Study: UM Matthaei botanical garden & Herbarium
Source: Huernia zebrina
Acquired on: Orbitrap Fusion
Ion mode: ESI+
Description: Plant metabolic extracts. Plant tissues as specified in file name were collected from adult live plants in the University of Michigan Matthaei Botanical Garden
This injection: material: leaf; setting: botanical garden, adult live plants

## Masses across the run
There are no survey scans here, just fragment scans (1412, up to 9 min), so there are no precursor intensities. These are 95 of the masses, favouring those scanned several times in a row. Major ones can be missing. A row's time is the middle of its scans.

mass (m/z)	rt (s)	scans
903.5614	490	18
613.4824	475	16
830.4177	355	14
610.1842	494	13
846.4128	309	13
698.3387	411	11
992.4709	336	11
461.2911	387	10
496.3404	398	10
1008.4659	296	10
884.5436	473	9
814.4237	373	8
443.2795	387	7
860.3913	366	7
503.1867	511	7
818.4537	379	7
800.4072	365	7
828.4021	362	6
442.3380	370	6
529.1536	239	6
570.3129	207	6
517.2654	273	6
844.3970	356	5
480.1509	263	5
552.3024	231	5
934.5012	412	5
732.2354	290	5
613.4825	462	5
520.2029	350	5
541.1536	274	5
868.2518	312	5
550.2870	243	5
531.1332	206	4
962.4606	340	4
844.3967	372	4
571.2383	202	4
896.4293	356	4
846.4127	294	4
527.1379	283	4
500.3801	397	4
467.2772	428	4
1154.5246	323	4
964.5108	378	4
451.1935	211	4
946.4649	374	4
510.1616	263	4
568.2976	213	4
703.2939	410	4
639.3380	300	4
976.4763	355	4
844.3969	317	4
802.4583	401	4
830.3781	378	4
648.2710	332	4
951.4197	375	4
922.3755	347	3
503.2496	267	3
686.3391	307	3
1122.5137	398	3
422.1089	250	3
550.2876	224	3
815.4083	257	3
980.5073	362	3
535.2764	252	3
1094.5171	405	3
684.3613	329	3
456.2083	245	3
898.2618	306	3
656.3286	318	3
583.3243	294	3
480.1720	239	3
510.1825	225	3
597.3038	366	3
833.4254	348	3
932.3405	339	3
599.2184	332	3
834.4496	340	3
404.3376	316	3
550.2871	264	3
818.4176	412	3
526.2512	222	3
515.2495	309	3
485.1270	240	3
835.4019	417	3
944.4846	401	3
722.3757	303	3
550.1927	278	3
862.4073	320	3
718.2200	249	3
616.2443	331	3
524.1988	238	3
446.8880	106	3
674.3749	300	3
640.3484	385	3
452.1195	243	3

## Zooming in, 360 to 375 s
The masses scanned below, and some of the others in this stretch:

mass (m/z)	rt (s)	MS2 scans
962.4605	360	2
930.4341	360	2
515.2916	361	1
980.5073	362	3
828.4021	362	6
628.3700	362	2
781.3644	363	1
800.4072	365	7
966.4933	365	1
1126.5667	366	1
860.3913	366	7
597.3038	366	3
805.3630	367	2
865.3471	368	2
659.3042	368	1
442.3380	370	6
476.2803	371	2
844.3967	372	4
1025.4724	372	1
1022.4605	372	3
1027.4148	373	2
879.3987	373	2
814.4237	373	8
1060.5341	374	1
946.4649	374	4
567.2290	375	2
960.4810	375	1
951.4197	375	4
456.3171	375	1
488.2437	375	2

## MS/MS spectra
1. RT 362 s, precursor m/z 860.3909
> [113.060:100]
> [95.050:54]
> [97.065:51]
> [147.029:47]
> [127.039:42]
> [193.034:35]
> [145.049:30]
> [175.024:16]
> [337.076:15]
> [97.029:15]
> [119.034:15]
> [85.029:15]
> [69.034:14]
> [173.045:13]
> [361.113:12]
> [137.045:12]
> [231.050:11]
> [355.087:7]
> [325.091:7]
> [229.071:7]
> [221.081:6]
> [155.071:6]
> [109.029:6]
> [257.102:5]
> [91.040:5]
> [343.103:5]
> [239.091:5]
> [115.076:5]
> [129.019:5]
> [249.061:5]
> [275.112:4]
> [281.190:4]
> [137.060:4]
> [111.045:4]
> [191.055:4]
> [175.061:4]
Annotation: Best ion formula, uncertain: C40H62NO19+.
Annotated peaks:
  m/z 69.034 C4H5O+
  m/z 85.029 C4H5O2+
  m/z 91.040 C3H7O3+
  m/z 95.050 C6H7O+
  m/z 97.029 C5H5O2+
  m/z 97.065 C6H9O+
  m/z 109.029 C6H5O2+
  m/z 111.045 C6H7O2+
  m/z 113.060 C6H9O2+
  m/z 115.076 C6H11O2+
  m/z 119.034 C4H7O4+
  m/z 129.019 C5H5O4+
  m/z 137.045 C4H9O5+
  m/z 137.060 C8H9O2+
  m/z 147.029 C5H7O5+
  m/z 155.071 C8H11O3+
  m/z 173.045 C7H9O5+
  m/z 175.024 C6H7O6+
  m/z 193.034 C6H9O7+
  m/z 221.081 C12H13O4+
  m/z 229.071 C10H13O6+
  m/z 231.050 C9H11O7+
  m/z 239.091 C12H15O5+
  m/z 249.061 C9H13O8+
  m/z 257.102 C12H17O6+
  m/z 275.112 C12H19O7+
  m/z 281.190 C20H25O+
  m/z 325.091 C15H17O8+
  m/z 337.076 C12H17O11+
  m/z 343.103 C15H19O9+
  m/z 355.087 C12H19O12+
  m/z 361.113 C15H21O10+

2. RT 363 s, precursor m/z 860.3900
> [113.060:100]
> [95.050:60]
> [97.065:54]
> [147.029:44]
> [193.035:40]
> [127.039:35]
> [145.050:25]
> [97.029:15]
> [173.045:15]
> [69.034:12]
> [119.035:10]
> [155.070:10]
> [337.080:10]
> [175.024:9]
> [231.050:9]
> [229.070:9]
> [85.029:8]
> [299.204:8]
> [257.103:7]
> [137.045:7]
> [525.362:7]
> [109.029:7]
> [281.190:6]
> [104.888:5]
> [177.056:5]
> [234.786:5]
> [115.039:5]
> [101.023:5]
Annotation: Best ion formula, uncertain: C40H62NO19+.
Annotated peaks:
  m/z 69.034 C4H5O+
  m/z 85.029 C4H5O2+
  m/z 95.050 C6H7O+
  m/z 97.029 C5H5O2+
  m/z 97.065 C6H9O+
  m/z 101.023 C4H5O3+
  m/z 109.029 C6H5O2+
  m/z 113.060 C6H9O2+
  m/z 115.039 C5H7O3+
  m/z 119.035 C4H7O4+
  m/z 137.045 C4H9O5+
  m/z 147.029 C5H7O5+
  m/z 155.070 C8H11O3+
  m/z 173.045 C7H9O5+
  m/z 175.024 C6H7O6+
  m/z 177.056 C10H9O3+
  m/z 193.035 C6H9O7+
  m/z 229.070 C10H13O6+
  m/z 231.050 C9H11O7+
  m/z 257.103 C12H17O6+
  m/z 281.190 C20H25O+
  m/z 525.362 C26H53O10+

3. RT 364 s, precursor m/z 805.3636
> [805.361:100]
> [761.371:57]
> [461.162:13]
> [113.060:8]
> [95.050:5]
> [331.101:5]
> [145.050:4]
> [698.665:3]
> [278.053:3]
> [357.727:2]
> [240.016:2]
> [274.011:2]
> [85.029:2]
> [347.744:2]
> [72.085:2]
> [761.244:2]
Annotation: Ion C39H58NaO16+, likely [M+Na]+ of C39H58O16; structure open. Another ion of the same compound would help confirm this.
Annotated peaks:
  m/z 95.050 C6H7O+
  m/z 113.060 C6H9O2+
  m/z 461.162 C18H30NaO12+
  m/z 761.371 C38H58NaO14+
  m/z 805.361 C39H58NaO16+ precursor

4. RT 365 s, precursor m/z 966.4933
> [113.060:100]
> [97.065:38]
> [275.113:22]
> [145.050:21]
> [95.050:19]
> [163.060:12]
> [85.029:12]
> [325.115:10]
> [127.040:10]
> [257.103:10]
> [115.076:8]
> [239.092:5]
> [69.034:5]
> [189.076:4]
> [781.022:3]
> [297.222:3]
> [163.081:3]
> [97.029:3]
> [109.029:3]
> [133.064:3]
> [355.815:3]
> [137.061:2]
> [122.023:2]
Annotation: Small ions: 115.076 C6H11O2+, 113.060 C6H9O2+, 97.065 C6H9O+, 95.050 C6H7O+, 85.029 C4H5O2+, 69.034 C4H5O+.

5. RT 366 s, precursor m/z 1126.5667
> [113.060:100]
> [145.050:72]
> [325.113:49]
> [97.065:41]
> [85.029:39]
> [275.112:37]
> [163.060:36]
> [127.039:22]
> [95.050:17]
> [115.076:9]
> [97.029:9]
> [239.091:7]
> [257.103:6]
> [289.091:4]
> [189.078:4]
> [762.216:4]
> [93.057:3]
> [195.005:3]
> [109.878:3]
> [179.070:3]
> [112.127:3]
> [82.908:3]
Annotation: Best ion formula, uncertain: C52H88NO25+. Another ion of the same compound would help confirm this.
Annotated peaks:
  m/z 85.029 C4H5O2+
  m/z 95.050 C6H7O+
  m/z 97.029 C5H5O2+
  m/z 97.065 C6H9O+
  m/z 113.060 C6H9O2+
  m/z 115.076 C6H11O2+
  m/z 163.060 C6H11O5+
  m/z 239.091 C12H15O5+
  m/z 257.103 C12H17O6+
  m/z 275.112 C12H19O7+
  m/z 325.113 C12H21O10+

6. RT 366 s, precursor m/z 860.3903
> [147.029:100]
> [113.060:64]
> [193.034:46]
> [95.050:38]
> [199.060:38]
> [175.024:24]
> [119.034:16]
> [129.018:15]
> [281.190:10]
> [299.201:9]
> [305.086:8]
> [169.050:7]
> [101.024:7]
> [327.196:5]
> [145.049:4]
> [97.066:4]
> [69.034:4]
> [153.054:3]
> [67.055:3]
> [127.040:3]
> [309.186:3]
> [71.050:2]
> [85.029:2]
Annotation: Ion C40H62NO19+, likely [M+NH4]+ of C40H58O19; structure open.
Annotated peaks:
  m/z 95.050 C6H7O+
  m/z 101.024 C4H5O3+
  m/z 113.060 C6H9O2+
  m/z 119.034 C4H7O4+
  m/z 129.018 C5H5O4+
  m/z 147.029 C5H7O5+
  m/z 169.050 C8H9O4+
  m/z 175.024 C6H7O6+
  m/z 193.034 C6H9O7+
  m/z 199.060 C9H11O5+
  m/z 281.190 C20H25O+
  m/z 299.201 C20H27O2+
  m/z 305.086 C12H17O9+
  m/z 327.196 C21H27O3+

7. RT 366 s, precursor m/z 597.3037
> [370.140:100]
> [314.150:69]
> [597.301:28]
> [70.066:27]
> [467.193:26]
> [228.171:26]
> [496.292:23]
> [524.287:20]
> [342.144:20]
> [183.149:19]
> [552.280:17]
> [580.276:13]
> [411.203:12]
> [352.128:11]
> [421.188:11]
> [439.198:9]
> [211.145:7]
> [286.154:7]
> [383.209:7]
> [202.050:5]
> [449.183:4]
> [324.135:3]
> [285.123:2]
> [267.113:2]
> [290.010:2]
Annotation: Ion C30H41N6O7+, likely [M+H]+ of C30H40N6O7; structure open. Class: Carboxylic acids and derivatives.
Annotated peaks:
  m/z 70.066 C4H8N+
  m/z 183.149 C10H19N2O+
  m/z 202.050 C11H8NO3+
  m/z 211.145 C11H19N2O2+
  m/z 228.171 C11H22N3O2+
  m/z 314.150 C17H20N3O3+
  m/z 342.144 C18H20N3O4+
  m/z 352.128 C19H18N3O4+
  m/z 370.140 C19H20N3O5+
  m/z 383.209 C21H27N4O3+
  m/z 411.203 C22H27N4O4+
  m/z 421.188 C23H25N4O4+
  m/z 439.198 C23H27N4O5+
  m/z 449.183 C24H25N4O5+
  m/z 467.193 C24H27N4O6+
  m/z 496.292 C27H38N5O4+
  m/z 524.287 C28H38N5O5+
  m/z 552.280 C29H38N5O6+
  m/z 580.276 C30H38N5O7+
  m/z 597.301 C30H41N6O7+ precursor

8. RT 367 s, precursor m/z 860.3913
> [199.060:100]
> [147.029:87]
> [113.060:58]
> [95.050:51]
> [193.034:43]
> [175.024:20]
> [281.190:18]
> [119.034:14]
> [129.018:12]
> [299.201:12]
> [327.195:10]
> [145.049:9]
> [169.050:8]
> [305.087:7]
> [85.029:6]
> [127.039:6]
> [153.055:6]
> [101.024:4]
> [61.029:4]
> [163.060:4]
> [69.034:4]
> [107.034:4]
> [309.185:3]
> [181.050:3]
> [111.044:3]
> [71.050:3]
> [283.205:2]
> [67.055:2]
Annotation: Ion C40H62NO19+, likely [M+NH4]+ of C40H58O19; structure open.
Annotated peaks:
  m/z 61.029 C2H5O2+
  m/z 85.029 C4H5O2+
  m/z 95.050 C6H7O+
  m/z 101.024 C4H5O3+
  m/z 113.060 C6H9O2+
  m/z 119.034 C4H7O4+
  m/z 129.018 C5H5O4+
  m/z 147.029 C5H7O5+
  m/z 153.055 C8H9O3+
  m/z 163.060 C6H11O5+
  m/z 169.050 C8H9O4+
  m/z 175.024 C6H7O6+
  m/z 193.034 C6H9O7+
  m/z 199.060 C9H11O5+
  m/z 281.190 C20H25O+
  m/z 299.201 C20H27O2+
  m/z 305.087 C12H17O9+
  m/z 327.195 C21H27O3+

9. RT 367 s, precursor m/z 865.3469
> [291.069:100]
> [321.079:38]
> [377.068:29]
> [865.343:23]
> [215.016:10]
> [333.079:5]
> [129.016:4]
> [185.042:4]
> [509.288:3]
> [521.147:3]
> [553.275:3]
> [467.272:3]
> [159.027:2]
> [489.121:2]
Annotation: Comes out with scan 6, and the two masses fit one molecule, C40H58O19, as [M+NH4]+ there and [M+Na]+ here. That would make the ion C40H58NaO19+.
Annotated peaks:
  m/z 215.016 C6H8NaO7+
  m/z 291.069 C9H16NaO9+
  m/z 321.079 C10H18NaO10+
  m/z 333.079 C11H18NaO10+
  m/z 377.068 C12H18NaO12+
  m/z 865.343 C40H58NaO19+ precursor

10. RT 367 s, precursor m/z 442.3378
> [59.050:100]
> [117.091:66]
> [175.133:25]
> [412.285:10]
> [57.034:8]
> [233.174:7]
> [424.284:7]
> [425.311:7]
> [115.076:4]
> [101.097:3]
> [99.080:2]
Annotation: [M+NH4]+ of C21H44O8, probably PPG (7), CC(O)COC(C)COC(C)COC(C)COC(C)COC(C)COC(C)CO. Class: Organooxygen compounds.
Annotated peaks:
  m/z 57.034 C3H5O+
  m/z 59.050 C3H7O+
  m/z 117.091 C6H13O2+
  m/z 175.133 C9H19O3+
  m/z 233.174 C12H25O4+
  m/z 425.311 C21H45O8+
Chance of each structure for C21H44O8 [M+NH4]+:
  0.86 PPG (7), CC(O)COC(C)COC(C)COC(C)COC(C)COC(C)COC(C)CO
  0.03 CC(O)COCC(C)OCC(C)OCC(C)OCC(C)OCC(C)OCC(C)O
  0.11 none of these

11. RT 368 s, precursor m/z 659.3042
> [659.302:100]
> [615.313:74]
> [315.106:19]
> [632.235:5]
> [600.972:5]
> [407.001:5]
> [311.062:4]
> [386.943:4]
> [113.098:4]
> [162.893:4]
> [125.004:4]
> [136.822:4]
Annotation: Best ion formula, uncertain: C33H48NaO12+.
Annotated peaks:
  m/z 311.062 C10H15O11+
  m/z 315.106 C12H20NaO8+
  m/z 615.313 C32H48NaO10+
  m/z 659.302 C33H48NaO12+ precursor

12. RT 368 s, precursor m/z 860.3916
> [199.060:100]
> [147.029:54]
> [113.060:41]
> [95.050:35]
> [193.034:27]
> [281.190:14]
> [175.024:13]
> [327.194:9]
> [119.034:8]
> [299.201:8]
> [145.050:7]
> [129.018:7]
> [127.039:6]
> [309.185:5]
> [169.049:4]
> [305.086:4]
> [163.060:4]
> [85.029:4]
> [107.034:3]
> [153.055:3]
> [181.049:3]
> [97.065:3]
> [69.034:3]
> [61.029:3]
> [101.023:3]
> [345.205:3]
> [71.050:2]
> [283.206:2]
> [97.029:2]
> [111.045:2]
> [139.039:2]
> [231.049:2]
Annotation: Ion C40H62NO19+, likely [M+NH4]+ of C40H58O19; structure open.
Annotated peaks:
  m/z 85.029 C4H5O2+
  m/z 95.050 C6H7O+
  m/z 113.060 C6H9O2+
  m/z 119.034 C4H7O4+
  m/z 129.018 C5H5O4+
  m/z 147.029 C5H7O5+
  m/z 163.060 C6H11O5+
  m/z 169.049 C8H9O4+
  m/z 175.024 C6H7O6+
  m/z 193.034 C6H9O7+
  m/z 199.060 C9H11O5+
  m/z 281.190 C20H25O+
  m/z 299.201 C20H27O2+
  m/z 305.086 C12H17O9+
  m/z 309.185 C21H25O2+
  m/z 327.194 C21H27O3+

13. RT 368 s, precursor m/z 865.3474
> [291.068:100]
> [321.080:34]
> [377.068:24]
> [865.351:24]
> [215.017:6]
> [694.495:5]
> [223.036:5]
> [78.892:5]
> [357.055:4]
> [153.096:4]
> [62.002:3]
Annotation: Elutes with scan 6, and the two masses fit one molecule, C40H58O19, as [M+NH4]+ there and [M+Na]+ here. So this ion is probably C40H58NaO19+.
Annotated peaks:
  m/z 215.017 C6H8NaO7+
  m/z 223.036 C12H8NaO3+
  m/z 291.068 C9H16NaO9+
  m/z 321.080 C10H18NaO10+
  m/z 865.351 C40H58NaO19+ precursor

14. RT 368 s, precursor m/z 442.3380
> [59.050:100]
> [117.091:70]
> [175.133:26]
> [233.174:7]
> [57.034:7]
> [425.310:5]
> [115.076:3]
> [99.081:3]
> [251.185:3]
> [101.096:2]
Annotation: [M+NH4]+ of C21H44O8, probably PPG (7), CC(O)COC(C)COC(C)COC(C)COC(C)COC(C)COC(C)CO. Class: Organooxygen compounds.
Annotated peaks:
  m/z 57.034 C3H5O+
  m/z 59.050 C3H7O+
  m/z 117.091 C6H13O2+
  m/z 175.133 C9H19O3+
  m/z 233.174 C12H25O4+
  m/z 425.310 C21H45O8+
Chance of each structure for C21H44O8 [M+NH4]+:
  0.86 PPG (7), CC(O)COC(C)COC(C)COC(C)COC(C)COC(C)COC(C)CO
  0.03 CC(O)COCC(C)OCC(C)OCC(C)OCC(C)OCC(C)OCC(C)O
  0.11 none of these

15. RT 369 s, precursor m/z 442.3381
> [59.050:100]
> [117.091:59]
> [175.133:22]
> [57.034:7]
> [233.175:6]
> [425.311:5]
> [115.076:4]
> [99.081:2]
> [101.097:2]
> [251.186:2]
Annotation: [M+NH4]+ of C21H44O8, probably PPG (7), CC(O)COC(C)COC(C)COC(C)COC(C)COC(C)COC(C)CO. Class: Organooxygen compounds.
Annotated peaks:
  m/z 57.034 C3H5O+
  m/z 59.050 C3H7O+
  m/z 115.076 C6H11O2+
  m/z 117.091 C6H13O2+
  m/z 175.133 C9H19O3+
  m/z 233.175 C12H25O4+
  m/z 425.311 C21H45O8+
Chance of each structure for C21H44O8 [M+NH4]+:
  0.86 PPG (7), CC(O)COC(C)COC(C)COC(C)COC(C)COC(C)COC(C)CO
  0.03 CC(O)COCC(C)OCC(C)OCC(C)OCC(C)OCC(C)OCC(C)O
  0.11 none of these

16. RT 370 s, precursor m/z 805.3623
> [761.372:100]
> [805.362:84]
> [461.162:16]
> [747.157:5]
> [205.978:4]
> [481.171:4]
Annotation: Composition C39H58NaO16+; not identified further.
Annotated peaks:
  m/z 461.162 C18H30NaO12+
  m/z 761.372 C38H58NaO14+
  m/z 805.362 C39H58NaO16+ precursor

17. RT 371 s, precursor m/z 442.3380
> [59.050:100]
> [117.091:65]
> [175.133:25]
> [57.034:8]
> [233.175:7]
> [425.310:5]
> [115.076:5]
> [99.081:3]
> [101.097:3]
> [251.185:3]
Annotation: [M+NH4]+ of C21H44O8, probably PPG (7), CC(O)COC(C)COC(C)COC(C)COC(C)COC(C)COC(C)CO. Class: Organooxygen compounds.
Annotated peaks:
  m/z 57.034 C3H5O+
  m/z 59.050 C3H7O+
  m/z 115.076 C6H11O2+
  m/z 117.091 C6H13O2+
  m/z 175.133 C9H19O3+
  m/z 233.175 C12H25O4+
  m/z 425.310 C21H45O8+
Chance of each structure for C21H44O8 [M+NH4]+:
  0.86 PPG (7), CC(O)COC(C)COC(C)COC(C)COC(C)COC(C)COC(C)CO
  0.03 CC(O)COCC(C)OCC(C)OCC(C)OCC(C)OCC(C)OCC(C)O
  0.11 none of these

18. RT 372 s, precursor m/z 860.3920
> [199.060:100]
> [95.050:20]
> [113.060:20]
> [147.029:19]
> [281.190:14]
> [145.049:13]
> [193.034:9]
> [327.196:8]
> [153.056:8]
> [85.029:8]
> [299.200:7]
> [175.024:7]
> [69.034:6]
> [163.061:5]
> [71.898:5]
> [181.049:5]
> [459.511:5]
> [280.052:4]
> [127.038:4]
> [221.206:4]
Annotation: Ion C40H62NO19+, likely [M+NH4]+ of C40H58O19; structure open.
Annotated peaks:
  m/z 69.034 C4H5O+
  m/z 85.029 C4H5O2+
  m/z 95.050 C6H7O+
  m/z 113.060 C6H9O2+
  m/z 147.029 C5H7O5+
  m/z 163.061 C6H11O5+
  m/z 175.024 C6H7O6+
  m/z 181.049 C9H9O4+
  m/z 193.034 C6H9O7+
  m/z 199.060 C9H11O5+
  m/z 280.052 C5H14NO12+
  m/z 281.190 C20H25O+
  m/z 299.200 C20H27O2+
  m/z 327.196 C21H27O3+

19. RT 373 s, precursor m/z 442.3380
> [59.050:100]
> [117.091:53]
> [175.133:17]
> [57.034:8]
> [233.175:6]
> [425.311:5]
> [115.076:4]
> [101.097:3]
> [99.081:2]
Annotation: [M+NH4]+ of C21H44O8, probably PPG (7), CC(O)COC(C)COC(C)COC(C)COC(C)COC(C)COC(C)CO. Class: Organooxygen compounds.
Annotated peaks:
  m/z 57.034 C3H5O+
  m/z 59.050 C3H7O+
  m/z 115.076 C6H11O2+
  m/z 117.091 C6H13O2+
  m/z 175.133 C9H19O3+
  m/z 233.175 C12H25O4+
  m/z 425.311 C21H45O8+
Chance of each structure for C21H44O8 [M+NH4]+:
  0.86 PPG (7), CC(O)COC(C)COC(C)COC(C)COC(C)COC(C)COC(C)CO
  0.03 CC(O)COCC(C)OCC(C)OCC(C)OCC(C)OCC(C)OCC(C)O
  0.11 none of these

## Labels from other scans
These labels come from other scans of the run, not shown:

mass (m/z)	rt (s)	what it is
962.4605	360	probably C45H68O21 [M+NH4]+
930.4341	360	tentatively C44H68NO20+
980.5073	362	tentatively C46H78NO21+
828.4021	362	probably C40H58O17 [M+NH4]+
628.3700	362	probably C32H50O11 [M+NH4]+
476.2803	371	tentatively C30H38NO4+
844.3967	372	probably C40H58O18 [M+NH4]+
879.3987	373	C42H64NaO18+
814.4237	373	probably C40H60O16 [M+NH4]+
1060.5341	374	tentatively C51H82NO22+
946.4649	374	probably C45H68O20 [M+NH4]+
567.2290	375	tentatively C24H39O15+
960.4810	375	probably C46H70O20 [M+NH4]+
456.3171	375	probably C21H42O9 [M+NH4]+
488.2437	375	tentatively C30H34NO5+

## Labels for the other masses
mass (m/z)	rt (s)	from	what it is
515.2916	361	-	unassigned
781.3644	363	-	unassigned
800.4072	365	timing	probably [M+NH4]+ of the molecule that gives 805.3630 (C39H58O16)
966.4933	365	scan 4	unassigned
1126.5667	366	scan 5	tentatively C52H88NO25+
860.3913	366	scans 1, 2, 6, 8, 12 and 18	probably C40H58O19 [M+NH4]+
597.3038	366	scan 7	probably C30H40N6O7 [M+H]+
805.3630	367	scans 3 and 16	probably C39H58O16 [M+Na]+
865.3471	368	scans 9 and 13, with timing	probably [M+Na]+ of the molecule that gives 860.3913 (C40H58O19)
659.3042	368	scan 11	tentatively C33H48NaO12+
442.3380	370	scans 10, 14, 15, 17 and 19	likely PPG (7), C21H44O8 [M+NH4]+, usually a lab contaminant
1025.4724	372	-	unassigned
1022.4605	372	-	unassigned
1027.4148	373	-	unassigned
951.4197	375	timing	probably [M+Na]+ of the molecule that gives 946.4649 (C45H68O20)

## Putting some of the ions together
- At 366 s, 2 masses probably come from one molecule, C40H58O19: 860.3913 [M+NH4]+ and 865.3471 [M+Na]+.
- At 367 s, 2 masses probably come from one molecule, C39H58O16: 805.3630 [M+Na]+ and 800.4072 [M+NH4]+.
- At 374 s, 2 masses probably come from one molecule, C45H68O20: 946.4649 [M+NH4]+ and 951.4197 [M+Na]+.